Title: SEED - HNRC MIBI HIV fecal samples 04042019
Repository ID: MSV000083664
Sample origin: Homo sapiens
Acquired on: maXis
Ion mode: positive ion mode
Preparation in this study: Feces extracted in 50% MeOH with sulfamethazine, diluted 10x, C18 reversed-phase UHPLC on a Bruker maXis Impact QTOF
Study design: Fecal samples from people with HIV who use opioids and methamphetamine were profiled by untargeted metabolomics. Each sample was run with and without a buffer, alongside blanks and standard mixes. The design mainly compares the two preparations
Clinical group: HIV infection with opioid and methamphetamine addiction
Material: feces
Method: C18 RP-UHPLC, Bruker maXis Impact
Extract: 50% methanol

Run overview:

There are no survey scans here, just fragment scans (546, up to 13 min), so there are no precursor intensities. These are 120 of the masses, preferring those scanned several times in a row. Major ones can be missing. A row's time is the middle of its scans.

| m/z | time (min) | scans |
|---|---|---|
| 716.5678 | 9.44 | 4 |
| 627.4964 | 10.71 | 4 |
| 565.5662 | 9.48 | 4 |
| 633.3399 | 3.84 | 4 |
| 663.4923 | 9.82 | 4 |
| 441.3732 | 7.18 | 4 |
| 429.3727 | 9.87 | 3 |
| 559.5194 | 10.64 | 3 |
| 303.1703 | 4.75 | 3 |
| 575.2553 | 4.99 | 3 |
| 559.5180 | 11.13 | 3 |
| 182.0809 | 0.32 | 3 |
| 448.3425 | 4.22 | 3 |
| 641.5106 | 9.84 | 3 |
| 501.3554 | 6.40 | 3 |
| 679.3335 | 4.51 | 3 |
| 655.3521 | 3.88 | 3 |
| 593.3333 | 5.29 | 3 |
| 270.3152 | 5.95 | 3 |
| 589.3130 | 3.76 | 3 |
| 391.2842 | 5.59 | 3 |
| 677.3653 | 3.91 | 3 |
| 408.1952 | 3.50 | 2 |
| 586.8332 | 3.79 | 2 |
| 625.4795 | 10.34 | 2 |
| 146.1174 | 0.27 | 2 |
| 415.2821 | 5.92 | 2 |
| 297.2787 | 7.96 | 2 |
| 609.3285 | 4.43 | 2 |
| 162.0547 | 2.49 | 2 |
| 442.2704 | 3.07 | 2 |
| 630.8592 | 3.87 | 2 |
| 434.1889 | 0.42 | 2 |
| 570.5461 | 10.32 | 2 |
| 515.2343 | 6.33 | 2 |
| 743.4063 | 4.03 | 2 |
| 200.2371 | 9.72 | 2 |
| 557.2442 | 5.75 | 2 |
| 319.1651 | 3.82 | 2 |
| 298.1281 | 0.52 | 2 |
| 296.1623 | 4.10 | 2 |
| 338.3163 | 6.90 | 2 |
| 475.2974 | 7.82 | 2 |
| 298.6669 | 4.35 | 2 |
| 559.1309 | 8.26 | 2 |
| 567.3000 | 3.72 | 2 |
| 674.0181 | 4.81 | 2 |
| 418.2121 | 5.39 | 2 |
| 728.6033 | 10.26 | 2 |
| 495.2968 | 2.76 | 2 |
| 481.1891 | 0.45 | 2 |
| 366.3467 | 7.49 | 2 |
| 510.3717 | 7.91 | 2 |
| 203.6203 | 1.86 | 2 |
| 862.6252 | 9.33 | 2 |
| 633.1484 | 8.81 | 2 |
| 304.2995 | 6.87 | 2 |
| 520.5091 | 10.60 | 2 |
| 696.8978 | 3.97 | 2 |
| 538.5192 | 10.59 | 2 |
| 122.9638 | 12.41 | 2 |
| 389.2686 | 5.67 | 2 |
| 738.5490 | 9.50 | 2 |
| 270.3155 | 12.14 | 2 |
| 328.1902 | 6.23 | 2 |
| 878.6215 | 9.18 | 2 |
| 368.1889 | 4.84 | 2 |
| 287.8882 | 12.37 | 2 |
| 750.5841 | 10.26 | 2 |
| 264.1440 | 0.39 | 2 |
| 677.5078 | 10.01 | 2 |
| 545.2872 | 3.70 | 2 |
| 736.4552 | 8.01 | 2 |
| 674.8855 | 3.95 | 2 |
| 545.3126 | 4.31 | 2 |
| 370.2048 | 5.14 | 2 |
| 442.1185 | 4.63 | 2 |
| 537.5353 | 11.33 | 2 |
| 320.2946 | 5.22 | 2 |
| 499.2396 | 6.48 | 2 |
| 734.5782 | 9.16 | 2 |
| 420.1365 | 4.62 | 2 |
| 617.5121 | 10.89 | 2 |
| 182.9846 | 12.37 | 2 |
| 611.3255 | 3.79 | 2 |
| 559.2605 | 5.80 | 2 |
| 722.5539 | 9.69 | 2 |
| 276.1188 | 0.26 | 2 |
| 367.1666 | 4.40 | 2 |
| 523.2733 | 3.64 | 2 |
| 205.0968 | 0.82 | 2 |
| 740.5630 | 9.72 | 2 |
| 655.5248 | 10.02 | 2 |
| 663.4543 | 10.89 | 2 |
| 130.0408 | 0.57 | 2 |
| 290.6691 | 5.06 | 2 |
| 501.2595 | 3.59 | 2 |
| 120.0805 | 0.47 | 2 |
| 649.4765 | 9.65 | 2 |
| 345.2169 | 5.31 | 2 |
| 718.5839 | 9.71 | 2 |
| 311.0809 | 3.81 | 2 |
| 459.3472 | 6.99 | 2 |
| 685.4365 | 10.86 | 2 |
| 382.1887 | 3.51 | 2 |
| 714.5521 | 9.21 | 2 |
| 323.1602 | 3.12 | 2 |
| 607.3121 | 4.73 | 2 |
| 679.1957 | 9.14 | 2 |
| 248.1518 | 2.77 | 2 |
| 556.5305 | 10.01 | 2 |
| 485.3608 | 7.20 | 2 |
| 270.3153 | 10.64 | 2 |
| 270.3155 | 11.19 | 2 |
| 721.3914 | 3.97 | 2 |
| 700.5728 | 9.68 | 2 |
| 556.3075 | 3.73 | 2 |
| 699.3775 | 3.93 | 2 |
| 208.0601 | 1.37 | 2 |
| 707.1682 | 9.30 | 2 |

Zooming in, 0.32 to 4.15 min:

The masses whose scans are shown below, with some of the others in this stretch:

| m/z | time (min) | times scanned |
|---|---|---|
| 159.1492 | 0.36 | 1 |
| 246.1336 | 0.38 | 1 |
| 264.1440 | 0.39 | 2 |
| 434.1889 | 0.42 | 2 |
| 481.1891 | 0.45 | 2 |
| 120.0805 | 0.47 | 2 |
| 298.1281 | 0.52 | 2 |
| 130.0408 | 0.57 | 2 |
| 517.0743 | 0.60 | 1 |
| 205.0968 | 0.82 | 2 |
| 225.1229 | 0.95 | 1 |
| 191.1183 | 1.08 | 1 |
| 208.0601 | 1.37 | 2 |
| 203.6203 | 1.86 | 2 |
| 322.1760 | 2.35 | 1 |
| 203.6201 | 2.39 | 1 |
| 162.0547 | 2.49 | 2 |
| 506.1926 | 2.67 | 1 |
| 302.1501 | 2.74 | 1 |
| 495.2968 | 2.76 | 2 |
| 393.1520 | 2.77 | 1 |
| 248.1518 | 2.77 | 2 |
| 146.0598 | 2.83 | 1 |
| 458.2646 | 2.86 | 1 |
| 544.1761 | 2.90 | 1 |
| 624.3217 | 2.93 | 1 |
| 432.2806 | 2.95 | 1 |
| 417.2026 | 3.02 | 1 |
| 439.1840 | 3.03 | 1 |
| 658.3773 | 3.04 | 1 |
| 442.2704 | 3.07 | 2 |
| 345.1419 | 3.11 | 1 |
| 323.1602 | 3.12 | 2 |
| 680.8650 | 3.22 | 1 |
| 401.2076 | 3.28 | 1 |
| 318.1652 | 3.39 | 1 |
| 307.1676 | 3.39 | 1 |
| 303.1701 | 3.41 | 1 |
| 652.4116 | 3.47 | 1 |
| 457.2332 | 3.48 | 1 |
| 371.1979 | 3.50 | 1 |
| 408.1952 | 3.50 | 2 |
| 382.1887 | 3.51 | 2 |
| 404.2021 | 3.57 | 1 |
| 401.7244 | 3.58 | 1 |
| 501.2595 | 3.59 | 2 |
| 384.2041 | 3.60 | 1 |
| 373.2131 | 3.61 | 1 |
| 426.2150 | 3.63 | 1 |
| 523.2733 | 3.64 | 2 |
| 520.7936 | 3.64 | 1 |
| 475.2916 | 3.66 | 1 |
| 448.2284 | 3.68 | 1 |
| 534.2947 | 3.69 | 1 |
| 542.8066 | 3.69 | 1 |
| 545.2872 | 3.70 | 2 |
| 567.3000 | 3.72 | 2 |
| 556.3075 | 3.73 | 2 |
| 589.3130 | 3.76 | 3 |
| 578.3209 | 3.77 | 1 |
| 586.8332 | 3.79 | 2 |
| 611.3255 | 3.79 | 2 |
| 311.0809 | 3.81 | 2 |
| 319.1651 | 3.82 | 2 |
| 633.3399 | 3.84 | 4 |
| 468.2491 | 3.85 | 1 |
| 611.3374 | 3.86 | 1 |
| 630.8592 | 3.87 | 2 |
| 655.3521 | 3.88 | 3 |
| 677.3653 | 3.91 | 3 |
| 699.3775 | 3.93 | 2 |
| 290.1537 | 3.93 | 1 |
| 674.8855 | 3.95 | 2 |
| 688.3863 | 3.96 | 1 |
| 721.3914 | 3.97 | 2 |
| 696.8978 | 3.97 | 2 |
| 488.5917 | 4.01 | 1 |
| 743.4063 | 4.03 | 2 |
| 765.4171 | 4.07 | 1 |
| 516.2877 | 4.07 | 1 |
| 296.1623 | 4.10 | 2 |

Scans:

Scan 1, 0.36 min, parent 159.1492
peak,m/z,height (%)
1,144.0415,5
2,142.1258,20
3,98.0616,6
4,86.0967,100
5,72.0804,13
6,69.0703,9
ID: C8H18N2O, seen as [M+H]+; assigned to C3:0 Cadaverine, CCC(=O)NCCCCCN. Likely class: Carboxylic acids and derivatives.
Peak formulas, by exact mass: m/z 69.0703 C5H9+ (C3H10N2O lost); m/z 72.0804 C4H10N+ from *CCCCN; m/z 86.0967 C5H12N+ from *CCCCCN
Candidates for C8H18N2O [M+H]+, with the chance of each: C3:0 Cadaverine, CCC(=O)NCCCCCN 0.94; none of these 0.06

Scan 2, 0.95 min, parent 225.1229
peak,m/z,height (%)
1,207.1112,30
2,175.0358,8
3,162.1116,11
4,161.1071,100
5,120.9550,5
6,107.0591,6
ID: Likely formula C11H16N2O3 ([M+H]+, ion C11H17N2O3+).
Peak formulas, by exact mass: m/z 161.1071 C10H13N2+ (CH2O2 + H2O lost)

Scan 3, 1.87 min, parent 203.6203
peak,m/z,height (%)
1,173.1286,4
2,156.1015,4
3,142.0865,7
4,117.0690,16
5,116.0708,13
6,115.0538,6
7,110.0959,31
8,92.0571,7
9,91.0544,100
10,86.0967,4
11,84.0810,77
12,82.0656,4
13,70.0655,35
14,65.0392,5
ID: Unassigned.

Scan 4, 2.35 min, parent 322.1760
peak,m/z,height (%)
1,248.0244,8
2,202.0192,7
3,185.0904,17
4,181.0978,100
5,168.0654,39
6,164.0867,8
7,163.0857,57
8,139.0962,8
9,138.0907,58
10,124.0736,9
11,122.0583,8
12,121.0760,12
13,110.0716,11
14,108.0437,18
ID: Tentative composition C16H24N3O4+. This ion alone may not settle the call.
Peak formulas, by exact mass: m/z 108.0437 C6H6NO+; m/z 110.0716 C5H8N3+; m/z 121.0760 C7H9N2+; m/z 138.0907 C8H12NO+; m/z 163.0857 C9H11N2O+; m/z 168.0654 C8H10NO3+; m/z 181.0978 C9H13N2O2+

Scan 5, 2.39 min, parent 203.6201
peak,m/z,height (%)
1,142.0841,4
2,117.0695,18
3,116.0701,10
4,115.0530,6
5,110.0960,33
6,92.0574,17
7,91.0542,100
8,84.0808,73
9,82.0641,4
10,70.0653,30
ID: Unknown.

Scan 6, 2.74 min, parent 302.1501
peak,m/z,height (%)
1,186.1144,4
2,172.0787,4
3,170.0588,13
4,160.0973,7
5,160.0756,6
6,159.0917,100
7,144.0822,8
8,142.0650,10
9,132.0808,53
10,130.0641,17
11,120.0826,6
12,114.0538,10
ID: Likely trp-pro, NC(Cc1c[nH]c2ccccc12)C(=O)N1CCCC1C(=O)O or a close isomer (C16H19N3O3, [M+H]+). Likely class: Carboxylic acids and derivatives.
Peak formulas, by exact mass: m/z 114.0538 C5H8NO2+; m/z 130.0641 C9H8N+; m/z 132.0808 C9H10N+; m/z 142.0650 C10H8N+; m/z 159.0917 C10H11N2+; m/z 160.0756 C10H10NO+; m/z 170.0588 C11H8NO+

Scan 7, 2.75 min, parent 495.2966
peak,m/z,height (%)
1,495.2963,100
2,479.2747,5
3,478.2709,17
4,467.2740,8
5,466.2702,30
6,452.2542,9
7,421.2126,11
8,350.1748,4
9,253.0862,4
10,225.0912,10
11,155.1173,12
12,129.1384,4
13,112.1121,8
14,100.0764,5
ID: Likely formula C28H38N4O4 ([M+H]+, ion C28H39N4O4+). Likely class: Macrolactams.
Peak formulas, by exact mass: m/z 100.0764 C5H10NO+; m/z 112.1121 C7H14N+; m/z 129.1384 C7H17N2+; m/z 155.1173 C8H15N2O+; m/z 225.0912 C15H13O2+; m/z 253.0862 C16H13O3+; m/z 350.1748 C22H24NO3+; m/z 421.2126 C25H29N2O4+ (C3H10N2 lost); m/z 452.2542 C26H34N3O4+ (C2H5N lost); m/z 466.2702 C27H36N3O4+ (CH3N lost); m/z 495.2963 precursor
Candidates for C28H38N4O4 [M+H]+, with the chance of each: O=C1CC2NCCCNCCCCN(CCCN1)C(=O)CCc1ccc(O)c(c1)Oc1ccc2cc1 (in silico) 0.17; none of these 0.83

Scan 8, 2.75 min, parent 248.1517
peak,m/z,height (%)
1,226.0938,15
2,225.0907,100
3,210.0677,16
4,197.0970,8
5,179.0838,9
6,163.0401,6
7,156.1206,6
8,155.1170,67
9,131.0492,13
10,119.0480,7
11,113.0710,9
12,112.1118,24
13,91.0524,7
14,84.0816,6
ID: Small ions: 113.0710 C5H9N2O+, 112.1118 C7H14N+.

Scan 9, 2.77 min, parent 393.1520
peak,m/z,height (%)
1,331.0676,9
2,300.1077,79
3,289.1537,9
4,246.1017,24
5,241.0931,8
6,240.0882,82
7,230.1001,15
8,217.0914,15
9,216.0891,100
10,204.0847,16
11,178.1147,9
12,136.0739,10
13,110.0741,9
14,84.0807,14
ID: Tentatively COC(=O)NC(C(=O)OC)C(O)Cc1c(C)nc2n(C)c3nc[nH]c3c(=O)n12 (C16H20N6O6, [M+H]+).
Peak formulas, by exact mass: m/z 84.0807 C5H10N+; m/z 136.0739 C6H8N4+•; m/z 216.0891 C12H12N2O2+•; m/z 230.1001 C8H14N4O4+•; m/z 240.0882 C12H10N5O+; m/z 300.1077 C14H14N5O3+ (C2H7NO3 lost)
Candidates for C16H20N6O6 [M+H]+, with the chance of each: COC(=O)NC(C(=O)OC)C(O)Cc1c(C)nc2n(C)c3nc[nH]c3c(=O)n12 0.63; COC(=O)NC(CC(O)c1c(C)nc2n(C)c3nc[nH]c3c(=O)n12)C(=O)OC (in silico) 0.03; none of these 0.34

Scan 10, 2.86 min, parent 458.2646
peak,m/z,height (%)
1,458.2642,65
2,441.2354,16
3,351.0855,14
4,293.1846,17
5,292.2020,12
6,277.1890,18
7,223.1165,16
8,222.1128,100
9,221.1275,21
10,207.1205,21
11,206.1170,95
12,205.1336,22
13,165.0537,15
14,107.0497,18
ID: Likely formula C25H35N3O5 ([M+H]+, ion C25H36N3O5+). Likely class: Phenols.
Peak formulas, by exact mass: m/z 107.0497 C7H7O+; m/z 165.0537 C9H9O3+; m/z 205.1336 C12H17N2O+; m/z 206.1170 C12H16NO2+; m/z 221.1275 C12H17N2O2+; m/z 222.1128 C12H16NO3+; m/z 292.2020 C16H26N3O2+; m/z 293.1846 C16H25N2O3+; m/z 458.2642 precursor

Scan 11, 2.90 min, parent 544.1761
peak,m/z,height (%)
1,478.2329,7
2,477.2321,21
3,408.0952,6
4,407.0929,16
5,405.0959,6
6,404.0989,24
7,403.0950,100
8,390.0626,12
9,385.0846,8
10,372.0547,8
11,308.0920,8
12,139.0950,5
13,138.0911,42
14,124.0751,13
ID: Small ions: 138.0911 C8H12NO+, 124.0751 C7H10NO+.

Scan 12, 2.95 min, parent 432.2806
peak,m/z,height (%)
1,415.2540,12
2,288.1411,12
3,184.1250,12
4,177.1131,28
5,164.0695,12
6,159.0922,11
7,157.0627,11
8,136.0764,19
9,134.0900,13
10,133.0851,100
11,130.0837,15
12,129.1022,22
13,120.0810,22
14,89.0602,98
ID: Tentative composition C18H42NO10+. This scan alone may not settle the call.
Peak formulas, by exact mass: m/z 89.0602 C4H9O2+; m/z 120.0810 C8H10N+; m/z 133.0851 C6H13O3+; m/z 136.0764 C8H10NO+; m/z 164.0695 C9H10NO2+; m/z 184.1250 C14H16+•; m/z 415.2540 C18H39O10+ (NH3 lost)

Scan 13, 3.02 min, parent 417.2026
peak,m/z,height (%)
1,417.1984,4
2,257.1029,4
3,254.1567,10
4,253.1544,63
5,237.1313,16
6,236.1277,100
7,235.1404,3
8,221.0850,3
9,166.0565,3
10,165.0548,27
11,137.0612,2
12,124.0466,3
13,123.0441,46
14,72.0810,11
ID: Likely formula C22H28N2O6 ([M+H]+, ion C22H29N2O6+).
Peak formulas, by exact mass: m/z 72.0810 C4H10N+; m/z 123.0441 C7H7O2+; m/z 165.0548 C9H9O3+; m/z 236.1277 C13H18NO3+; m/z 253.1544 C13H21N2O3+; m/z 417.1984 precursor
Candidates for C22H28N2O6 [M+H]+, with the chance of each: O=C(CCc1ccc(O)c(O)c1)NCCCCNC(=O)CCc1ccc(O)c(O)c1 (in silico) 0.21; O=C(CCc1ccc(O)cc1O)NCCCCNC(=O)CCc1ccc(O)cc1O 0.04; none of these 0.75

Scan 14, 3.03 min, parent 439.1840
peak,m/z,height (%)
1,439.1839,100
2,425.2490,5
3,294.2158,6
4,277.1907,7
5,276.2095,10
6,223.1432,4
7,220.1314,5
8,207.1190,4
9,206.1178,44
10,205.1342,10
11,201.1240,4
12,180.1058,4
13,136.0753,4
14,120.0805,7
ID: Appears at about the same time as scan 13, and the two masses fit one molecule, C22H28N2O6, as [M+H]+ there and [M+Na]+ here. That would make the ion C22H28N2NaO6+.
Peak formulas, by exact mass: m/z 120.0805 C8H10N+; m/z 136.0753 C8H10NO+; m/z 205.1342 C12H17N2O+; m/z 206.1178 C12H16NO2+; m/z 220.1314 C11H19NNaO2+; m/z 223.1432 C12H19N2O2+; m/z 277.1907 C16H25N2O2+; m/z 439.1839 precursor

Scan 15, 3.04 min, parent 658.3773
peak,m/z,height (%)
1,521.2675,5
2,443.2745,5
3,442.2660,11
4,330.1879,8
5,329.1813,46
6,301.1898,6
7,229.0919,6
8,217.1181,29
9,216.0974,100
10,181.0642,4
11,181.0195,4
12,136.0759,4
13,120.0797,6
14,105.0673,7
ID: Likely formula C29H51N7O10 ([M+H]+, ion C29H52N7O10+). Likely class: Polypeptides.
Peak formulas, by exact mass: m/z 120.0797 C8H10N+; m/z 136.0759 C8H10NO+; m/z 181.0642 C13H9O+; m/z 216.0974 C8H14N3O4+; m/z 217.1181 C9H17N2O4+; m/z 301.1898 C18H25N2O2+; m/z 329.1813 C14H25N4O5+; m/z 330.1879 C12H24N7O4+; m/z 442.2660 C20H36N5O6+; m/z 443.2745 C22H39N2O7+

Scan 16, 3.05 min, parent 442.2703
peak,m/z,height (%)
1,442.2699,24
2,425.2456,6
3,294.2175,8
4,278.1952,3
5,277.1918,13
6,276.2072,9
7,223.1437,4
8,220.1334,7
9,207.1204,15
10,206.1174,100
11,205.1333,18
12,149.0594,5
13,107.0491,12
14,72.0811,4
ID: Likely formula C25H35N3O4 ([M+H]+, ion C25H36N3O4+). Likely class: Phenols.
Peak formulas, by exact mass: m/z 72.0811 C4H10N+; m/z 107.0491 C7H7O+; m/z 149.0594 C9H9O2+; m/z 205.1333 C12H17N2O+; m/z 206.1174 C12H16NO2+; m/z 220.1334 C13H18NO2+; m/z 276.2072 C16H26N3O+; m/z 294.2175 C16H28N3O2+; m/z 442.2699 precursor
Candidates for C25H35N3O4 [M+H]+, with the chance of each: NCCCCN(CCCNC(=O)CCc1ccc(O)cc1)C(=O)CCc1ccc(O)cc1 (in silico) 0.11; O=C(CCc1ccc(O)cc1)NCCCCNCCCNC(=O)CCc1ccc(O)cc1 (in silico) 0.05; none of these 0.84

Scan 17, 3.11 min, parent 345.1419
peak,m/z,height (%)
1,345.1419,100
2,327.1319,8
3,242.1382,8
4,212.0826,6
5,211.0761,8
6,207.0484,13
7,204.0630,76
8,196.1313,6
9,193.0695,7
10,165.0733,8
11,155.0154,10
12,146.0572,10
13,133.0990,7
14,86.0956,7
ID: Ion formula C16H22N2NaO5+; adduct and structure open. This ion alone may not settle the call.
Peak formulas, by exact mass: m/z 86.0956 C5H12N+; m/z 146.0572 C7H9NNaO+; m/z 204.0630 C9H11NNaO3+; m/z 242.1382 C12H20NO4+; m/z 327.1319 C16H20N2NaO4+ (H2O lost); m/z 345.1419 precursor

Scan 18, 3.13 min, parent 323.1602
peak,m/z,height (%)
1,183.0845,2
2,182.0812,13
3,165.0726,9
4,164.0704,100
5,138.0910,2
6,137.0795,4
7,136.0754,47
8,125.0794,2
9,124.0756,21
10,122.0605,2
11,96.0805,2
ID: Tentative composition C16H23N2O5+.
Peak formulas, by exact mass: m/z 124.0756 C7H10NO+; m/z 136.0754 C8H10NO+; m/z 164.0704 C9H10NO2+; m/z 182.0812 C9H12NO3+

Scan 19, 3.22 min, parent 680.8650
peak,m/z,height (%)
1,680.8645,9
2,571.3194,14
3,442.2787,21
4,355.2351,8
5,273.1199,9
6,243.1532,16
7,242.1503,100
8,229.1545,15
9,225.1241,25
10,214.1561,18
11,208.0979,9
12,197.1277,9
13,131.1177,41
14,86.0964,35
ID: Small ions: 131.1177 C6H15N2O+, 86.0964 C5H12N+. Commonly read as 86.0964 (leucine or isoleucine immonium), though other structures fit.

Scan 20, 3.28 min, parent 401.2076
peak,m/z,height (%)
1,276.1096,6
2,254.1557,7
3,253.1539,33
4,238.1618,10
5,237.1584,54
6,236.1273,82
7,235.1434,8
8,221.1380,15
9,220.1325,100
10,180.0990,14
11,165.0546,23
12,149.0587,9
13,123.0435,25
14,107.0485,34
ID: Likely formula C22H28N2O5 ([M+H]+, ion C22H29N2O5+). Likely class: Phenols.
Peak formulas, by exact mass: m/z 107.0485 C7H7O+; m/z 123.0435 C7H7O2+; m/z 149.0587 C9H9O2+; m/z 165.0546 C9H9O3+; m/z 220.1325 C13H18NO2+; m/z 235.1434 C13H19N2O2+; m/z 236.1273 C13H18NO3+; m/z 253.1539 C13H21N2O3+
Candidates for C22H28N2O5 [M+H]+, with the chance of each: O=C(CCc1ccc(O)cc1)NCCCCNC(=O)CCc1ccc(O)c(O)c1 (in silico) 0.22; none of these 0.78

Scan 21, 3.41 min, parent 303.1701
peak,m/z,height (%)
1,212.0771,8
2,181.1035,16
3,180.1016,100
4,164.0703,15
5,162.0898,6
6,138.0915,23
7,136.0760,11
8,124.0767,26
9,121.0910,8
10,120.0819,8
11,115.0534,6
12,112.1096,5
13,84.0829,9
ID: Tentative composition C17H23N2O3+. This spectrum alone may not be enough to confirm it.
Peak formulas, by exact mass: m/z 115.0534 C9H7+; m/z 136.0760 C8H10NO+; m/z 138.0915 C8H12NO+; m/z 164.0703 C9H10NO2+; m/z 180.1016 C10H14NO2+
Candidates for C17H22N2O3 [M+H]+, with the chance of each: CCC1=C(C)C(=O)NC1=Cc1[nH]c(C)c(CCC(=O)O)c1C 0.15; CCC1=C(CC)C(=Cc2[nH]cc(CCC(=O)O)c2C)NC1=O 0.03; none of these 0.82

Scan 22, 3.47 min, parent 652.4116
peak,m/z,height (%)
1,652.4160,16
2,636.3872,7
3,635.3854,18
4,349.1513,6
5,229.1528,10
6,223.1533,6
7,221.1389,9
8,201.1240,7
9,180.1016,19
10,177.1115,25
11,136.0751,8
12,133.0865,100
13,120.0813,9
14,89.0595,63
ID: Tentatively HO-PEG14-OH, OCCOCCOCCOCCOCCOCCOCCOCCOCCOCCOCCOCCOCCOCCO (C28H58O15, [M+NH4]+). Likely class: Organooxygen compounds.
Peak formulas, by exact mass: m/z 89.0595 C4H9O2+; m/z 133.0865 C6H13O3+; m/z 177.1115 C8H17O4+; m/z 180.1016 C10H14NO2+; m/z 221.1389 C10H21O5+; m/z 223.1533 C10H23O5+; m/z 635.3854 C28H59O15+ (NH3 lost); m/z 652.4160 precursor
Candidates for C28H58O15 [M+NH4]+, with the chance of each: HO-PEG14-OH, OCCOCCOCCOCCOCCOCCOCCOCCOCCOCCOCCOCCOCCOCCO 0.65; none of these 0.35

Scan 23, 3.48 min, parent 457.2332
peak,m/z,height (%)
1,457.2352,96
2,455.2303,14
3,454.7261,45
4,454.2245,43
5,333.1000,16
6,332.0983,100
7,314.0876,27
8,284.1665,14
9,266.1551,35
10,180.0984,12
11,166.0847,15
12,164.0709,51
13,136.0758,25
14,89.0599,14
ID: Tentative composition C25H33N2O6+.

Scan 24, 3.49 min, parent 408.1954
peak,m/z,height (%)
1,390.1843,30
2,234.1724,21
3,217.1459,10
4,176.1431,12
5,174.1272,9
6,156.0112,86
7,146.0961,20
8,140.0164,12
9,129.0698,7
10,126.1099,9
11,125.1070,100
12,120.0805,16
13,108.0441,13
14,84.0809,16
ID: Tentatively CC(C)(O)CN(CC(O)C(N)Cc1ccccc1)S(=O)(=O)c1ccc(N)cc1 (C20H29N3O4S, [M+H]+). Likely class: Benzene and substituted derivatives.
Peak formulas, by exact mass: m/z 84.0809 C5H10N+; m/z 108.0441 C6H6NO+; m/z 120.0805 C8H10N+; m/z 125.1070 C7H13N2+; m/z 129.0698 C10H9+; m/z 140.0164 C6H6NOS+; m/z 146.0961 C10H12N+; m/z 156.0112 C6H6NO2S+; m/z 174.1272 C12H16N+; m/z 176.1431 C12H18N+; m/z 234.1724 C14H22N2O+•; m/z 390.1843 C20H28N3O3S+ (H2O lost)
Candidates for C20H29N3O4S [M+H]+, with the chance of each: CC(C)(O)CN(CC(O)C(N)Cc1ccccc1)S(=O)(=O)c1ccc(N)cc1 0.54; none of these 0.46

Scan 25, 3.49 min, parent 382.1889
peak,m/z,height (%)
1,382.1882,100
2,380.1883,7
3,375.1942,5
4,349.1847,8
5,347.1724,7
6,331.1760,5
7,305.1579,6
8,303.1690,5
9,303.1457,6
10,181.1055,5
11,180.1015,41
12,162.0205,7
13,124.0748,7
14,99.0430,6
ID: Not annotated.

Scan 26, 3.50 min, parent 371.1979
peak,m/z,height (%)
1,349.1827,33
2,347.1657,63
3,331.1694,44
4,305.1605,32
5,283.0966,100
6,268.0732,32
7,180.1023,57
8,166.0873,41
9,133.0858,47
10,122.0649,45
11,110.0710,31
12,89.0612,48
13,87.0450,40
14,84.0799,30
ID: Small ions: 133.0858 C6H13O3+, 110.0710 C5H8N3+. Commonly read as 133.0858 (polyethylene glycol unit), 110.0710 (histidine immonium), though other structures fit.

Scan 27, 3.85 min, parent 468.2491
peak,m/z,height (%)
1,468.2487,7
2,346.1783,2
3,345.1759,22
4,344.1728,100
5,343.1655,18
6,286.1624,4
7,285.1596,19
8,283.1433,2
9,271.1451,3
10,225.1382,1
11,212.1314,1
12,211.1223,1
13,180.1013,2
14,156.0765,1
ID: Ion formula C26H34N3O5+; adduct and structure open. May be an in-source fragment.
Peak formulas, by exact mass: m/z 285.1596 C17H21N2O2+; m/z 343.1655 C19H23N2O4+; m/z 344.1728 C19H24N2O4+•; m/z 468.2487 precursor

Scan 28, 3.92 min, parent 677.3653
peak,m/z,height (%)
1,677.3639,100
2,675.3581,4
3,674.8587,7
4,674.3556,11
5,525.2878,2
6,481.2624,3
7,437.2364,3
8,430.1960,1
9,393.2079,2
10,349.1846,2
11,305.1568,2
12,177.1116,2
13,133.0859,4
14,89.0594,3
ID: Small ions: 133.0859 C6H13O3+, 89.0594 C4H9O2+. Commonly read as 133.0859 (polyethylene glycol unit), 89.0594 (polyethylene glycol unit), though other structures fit.

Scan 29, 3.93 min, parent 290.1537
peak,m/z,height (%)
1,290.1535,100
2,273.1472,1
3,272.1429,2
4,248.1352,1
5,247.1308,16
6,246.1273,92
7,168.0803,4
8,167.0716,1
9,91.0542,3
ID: Tentative composition C20H20NO+.
Peak formulas, by exact mass: m/z 246.1273 C18H16N+ (C2H4O lost); m/z 290.1535 precursor

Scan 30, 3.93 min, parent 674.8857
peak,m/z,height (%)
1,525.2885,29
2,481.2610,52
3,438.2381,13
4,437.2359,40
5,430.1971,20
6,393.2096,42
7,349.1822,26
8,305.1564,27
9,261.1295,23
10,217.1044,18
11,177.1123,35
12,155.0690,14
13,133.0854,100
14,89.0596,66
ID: Small ions: 133.0854 C6H13O3+, 89.0596 C4H9O2+. Commonly read as 133.0854 (polyethylene glycol unit), 89.0596 (polyethylene glycol unit), though other structures fit.

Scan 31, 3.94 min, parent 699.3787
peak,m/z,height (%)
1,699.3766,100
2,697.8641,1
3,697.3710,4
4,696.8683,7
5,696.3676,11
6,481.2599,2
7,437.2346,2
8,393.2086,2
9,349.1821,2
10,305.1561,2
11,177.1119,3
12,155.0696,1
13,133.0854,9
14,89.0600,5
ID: Small ions: 155.0696 C8H11O3+, 133.0854 C6H13O3+, 89.0600 C4H9O2+. Commonly read as 133.0854 (polyethylene glycol unit), 89.0600 (polyethylene glycol unit), though other structures fit.

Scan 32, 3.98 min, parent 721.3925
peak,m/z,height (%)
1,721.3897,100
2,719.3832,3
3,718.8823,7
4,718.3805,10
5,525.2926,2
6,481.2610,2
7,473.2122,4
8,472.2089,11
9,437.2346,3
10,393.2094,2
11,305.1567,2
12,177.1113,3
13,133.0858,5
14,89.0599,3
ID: Small ions: 133.0858 C6H13O3+, 89.0599 C4H9O2+. Commonly read as 133.0858 (polyethylene glycol unit), 89.0599 (polyethylene glycol unit), though other structures fit.

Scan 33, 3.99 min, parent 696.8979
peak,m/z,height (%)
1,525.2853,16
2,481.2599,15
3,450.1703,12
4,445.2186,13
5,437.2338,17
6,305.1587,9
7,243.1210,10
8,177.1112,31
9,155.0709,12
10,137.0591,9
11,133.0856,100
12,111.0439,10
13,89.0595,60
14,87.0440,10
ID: Small ions: 133.0856 C6H13O3+, 111.0439 C6H7O2+, 89.0595 C4H9O2+, 87.0440 C4H7O2+. Commonly read as 133.0856 (polyethylene glycol unit), 89.0595 (polyethylene glycol unit), though other structures fit.

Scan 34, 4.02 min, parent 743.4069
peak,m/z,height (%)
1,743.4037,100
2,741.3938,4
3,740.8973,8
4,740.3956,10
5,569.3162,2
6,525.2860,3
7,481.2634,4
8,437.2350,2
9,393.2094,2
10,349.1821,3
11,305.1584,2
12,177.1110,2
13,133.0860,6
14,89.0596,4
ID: Small ions: 133.0860 C6H13O3+, 89.0596 C4H9O2+. Commonly read as 133.0860 (polyethylene glycol unit), 89.0596 (polyethylene glycol unit), though other structures fit.

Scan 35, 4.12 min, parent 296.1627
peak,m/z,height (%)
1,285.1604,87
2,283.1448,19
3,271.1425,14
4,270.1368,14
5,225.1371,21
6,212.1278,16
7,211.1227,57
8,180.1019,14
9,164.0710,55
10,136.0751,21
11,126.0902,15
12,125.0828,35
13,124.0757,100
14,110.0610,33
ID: Small ions: 136.0751 C8H10NO+, 124.0757 C7H10NO+. Commonly read as 136.0751 (tyrosine immonium), though other structures fit.

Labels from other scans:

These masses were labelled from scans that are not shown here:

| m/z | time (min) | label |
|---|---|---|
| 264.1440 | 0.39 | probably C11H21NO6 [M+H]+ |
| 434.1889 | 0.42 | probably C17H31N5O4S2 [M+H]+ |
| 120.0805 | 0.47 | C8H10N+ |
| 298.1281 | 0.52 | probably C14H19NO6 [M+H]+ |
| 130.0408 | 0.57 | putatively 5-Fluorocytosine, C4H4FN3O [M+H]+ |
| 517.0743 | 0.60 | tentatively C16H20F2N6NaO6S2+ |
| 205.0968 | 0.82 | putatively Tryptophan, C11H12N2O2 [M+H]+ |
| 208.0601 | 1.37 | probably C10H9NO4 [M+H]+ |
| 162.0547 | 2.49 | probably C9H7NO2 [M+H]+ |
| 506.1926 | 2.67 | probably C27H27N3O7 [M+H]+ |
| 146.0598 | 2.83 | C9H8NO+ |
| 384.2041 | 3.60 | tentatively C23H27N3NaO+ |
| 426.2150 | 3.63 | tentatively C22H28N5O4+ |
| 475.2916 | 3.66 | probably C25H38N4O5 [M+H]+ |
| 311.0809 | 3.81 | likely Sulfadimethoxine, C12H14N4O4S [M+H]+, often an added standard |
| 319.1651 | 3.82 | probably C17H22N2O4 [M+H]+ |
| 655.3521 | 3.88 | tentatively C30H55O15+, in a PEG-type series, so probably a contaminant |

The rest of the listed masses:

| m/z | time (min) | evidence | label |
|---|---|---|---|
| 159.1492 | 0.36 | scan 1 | C3:0 Cadaverine, C8H18N2O [M+H]+ |
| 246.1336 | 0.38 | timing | probably [M+H-H2O]+ of the molecule that gives 264.1440 (C11H21NO6) |
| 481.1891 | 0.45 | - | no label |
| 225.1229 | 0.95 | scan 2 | probably C11H16N2O3 [M+H]+ |
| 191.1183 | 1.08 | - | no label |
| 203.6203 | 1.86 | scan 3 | no label |
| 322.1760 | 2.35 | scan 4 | tentatively C16H24N3O4+ |
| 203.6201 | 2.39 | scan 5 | no label |
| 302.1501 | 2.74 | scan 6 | likely trp-pro or an isomer, C16H19N3O3 [M+H]+ |
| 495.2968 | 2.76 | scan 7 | probably C28H38N4O4 [M+H]+ |
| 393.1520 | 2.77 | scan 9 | tentatively COC(=O)NC(C(=O)OC)C(O)Cc1c(C)nc2n(C)c3nc[nH]c3c(=O)n12, C16H20N6O6 [M+H]+ |
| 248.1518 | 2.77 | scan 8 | no label |
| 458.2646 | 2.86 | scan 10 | probably C25H35N3O5 [M+H]+ |
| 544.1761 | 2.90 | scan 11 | no label |
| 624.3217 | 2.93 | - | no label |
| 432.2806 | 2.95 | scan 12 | tentatively C18H42NO10+ |
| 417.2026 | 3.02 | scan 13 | probably C22H28N2O6 [M+H]+ |
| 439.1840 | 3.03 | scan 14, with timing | probably [M+Na]+ of the molecule that gives 417.2026 (C22H28N2O6) |
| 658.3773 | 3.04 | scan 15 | probably C29H51N7O10 [M+H]+ |
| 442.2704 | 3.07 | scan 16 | probably C25H35N3O4 [M+H]+ |
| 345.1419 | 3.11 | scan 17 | probably C16H22N2NaO5+ |
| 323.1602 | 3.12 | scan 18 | tentatively C16H23N2O5+ |
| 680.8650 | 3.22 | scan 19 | no label |
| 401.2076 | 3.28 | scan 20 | probably C22H28N2O5 [M+H]+ |
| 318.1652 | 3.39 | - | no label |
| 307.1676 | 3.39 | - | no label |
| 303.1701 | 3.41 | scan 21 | tentatively C17H23N2O3+ |
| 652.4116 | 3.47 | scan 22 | tentatively HO-PEG14-OH, C28H58O15 [M+NH4]+, usually a lab contaminant |
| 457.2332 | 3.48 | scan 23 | tentatively C25H33N2O6+ |
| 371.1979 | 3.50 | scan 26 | no label |
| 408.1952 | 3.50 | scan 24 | tentatively CC(C)(O)CN(CC(O)C(N)Cc1ccccc1)S(=O)(=O)c1ccc(N)cc1, C20H29N3O4S [M+H]+ |
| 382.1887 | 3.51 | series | likely an ethoxylated polymer, one of a series 44.026 Da apart in neutral mass |
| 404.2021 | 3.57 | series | likely an ethoxylated polymer, one of a series 44.026 Da apart in neutral mass |
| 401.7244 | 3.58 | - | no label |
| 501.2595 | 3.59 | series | likely an ethoxylated polymer, one of a series 44.026 Da apart in neutral mass |
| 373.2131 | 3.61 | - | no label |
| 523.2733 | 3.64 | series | likely an ethoxylated polymer, one of a series 44.026 Da apart in neutral mass |
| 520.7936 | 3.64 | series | likely an ethoxylated polymer, one of a series 44.026 Da apart in neutral mass |
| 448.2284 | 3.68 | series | likely an ethoxylated polymer, one of a series 44.026 Da apart in neutral mass |
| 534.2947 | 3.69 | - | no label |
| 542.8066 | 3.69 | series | likely an ethoxylated polymer, one of a series 44.026 Da apart in neutral mass |
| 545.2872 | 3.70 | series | likely an ethoxylated polymer, one of a series 44.026 Da apart in neutral mass |
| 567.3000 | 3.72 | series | likely an ethoxylated polymer, one of a series 44.026 Da apart in neutral mass |
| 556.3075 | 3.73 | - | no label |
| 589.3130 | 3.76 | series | likely an ethoxylated polymer, one of a series 44.026 Da apart in neutral mass |
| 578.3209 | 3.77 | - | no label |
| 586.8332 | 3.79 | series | likely an ethoxylated polymer, one of a series 44.026 Da apart in neutral mass |
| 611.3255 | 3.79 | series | likely an ethoxylated polymer, one of a series 44.026 Da apart in neutral mass |
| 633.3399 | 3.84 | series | likely an ethoxylated polymer, one of a series 44.026 Da apart in neutral mass |
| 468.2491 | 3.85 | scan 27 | probably C26H34N3O5+ |
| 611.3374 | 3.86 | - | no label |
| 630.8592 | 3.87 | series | likely an ethoxylated polymer, one of a series 44.026 Da apart in neutral mass |
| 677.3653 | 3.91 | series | likely an ethoxylated polymer, one of a series 44.026 Da apart in neutral mass |
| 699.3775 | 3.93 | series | likely an ethoxylated polymer, one of a series 44.026 Da apart in neutral mass |
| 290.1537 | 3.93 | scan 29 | tentatively C20H20NO+ |
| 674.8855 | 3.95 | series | likely an ethoxylated polymer, one of a series 44.026 Da apart in neutral mass |
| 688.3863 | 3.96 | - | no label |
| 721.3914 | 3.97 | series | likely an ethoxylated polymer, one of a series 44.026 Da apart in neutral mass |
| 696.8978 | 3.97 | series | likely an ethoxylated polymer, one of a series 44.026 Da apart in neutral mass |
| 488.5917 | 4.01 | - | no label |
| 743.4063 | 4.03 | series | likely an ethoxylated polymer, one of a series 44.026 Da apart in neutral mass |
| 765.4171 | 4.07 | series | likely an ethoxylated polymer, one of a series 44.026 Da apart in neutral mass |
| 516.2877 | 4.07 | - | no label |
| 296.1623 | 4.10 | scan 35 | no label |

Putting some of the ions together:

- At 0.39 min, 2 masses probably come from one molecule, C11H21NO6: 264.1440 [M+H]+ and 246.1336 [M+H-H2O]+.
- At 3.02 min, 2 masses probably come from one molecule, C22H28N2O6: 417.2026 [M+H]+ and 439.1840 [M+Na]+.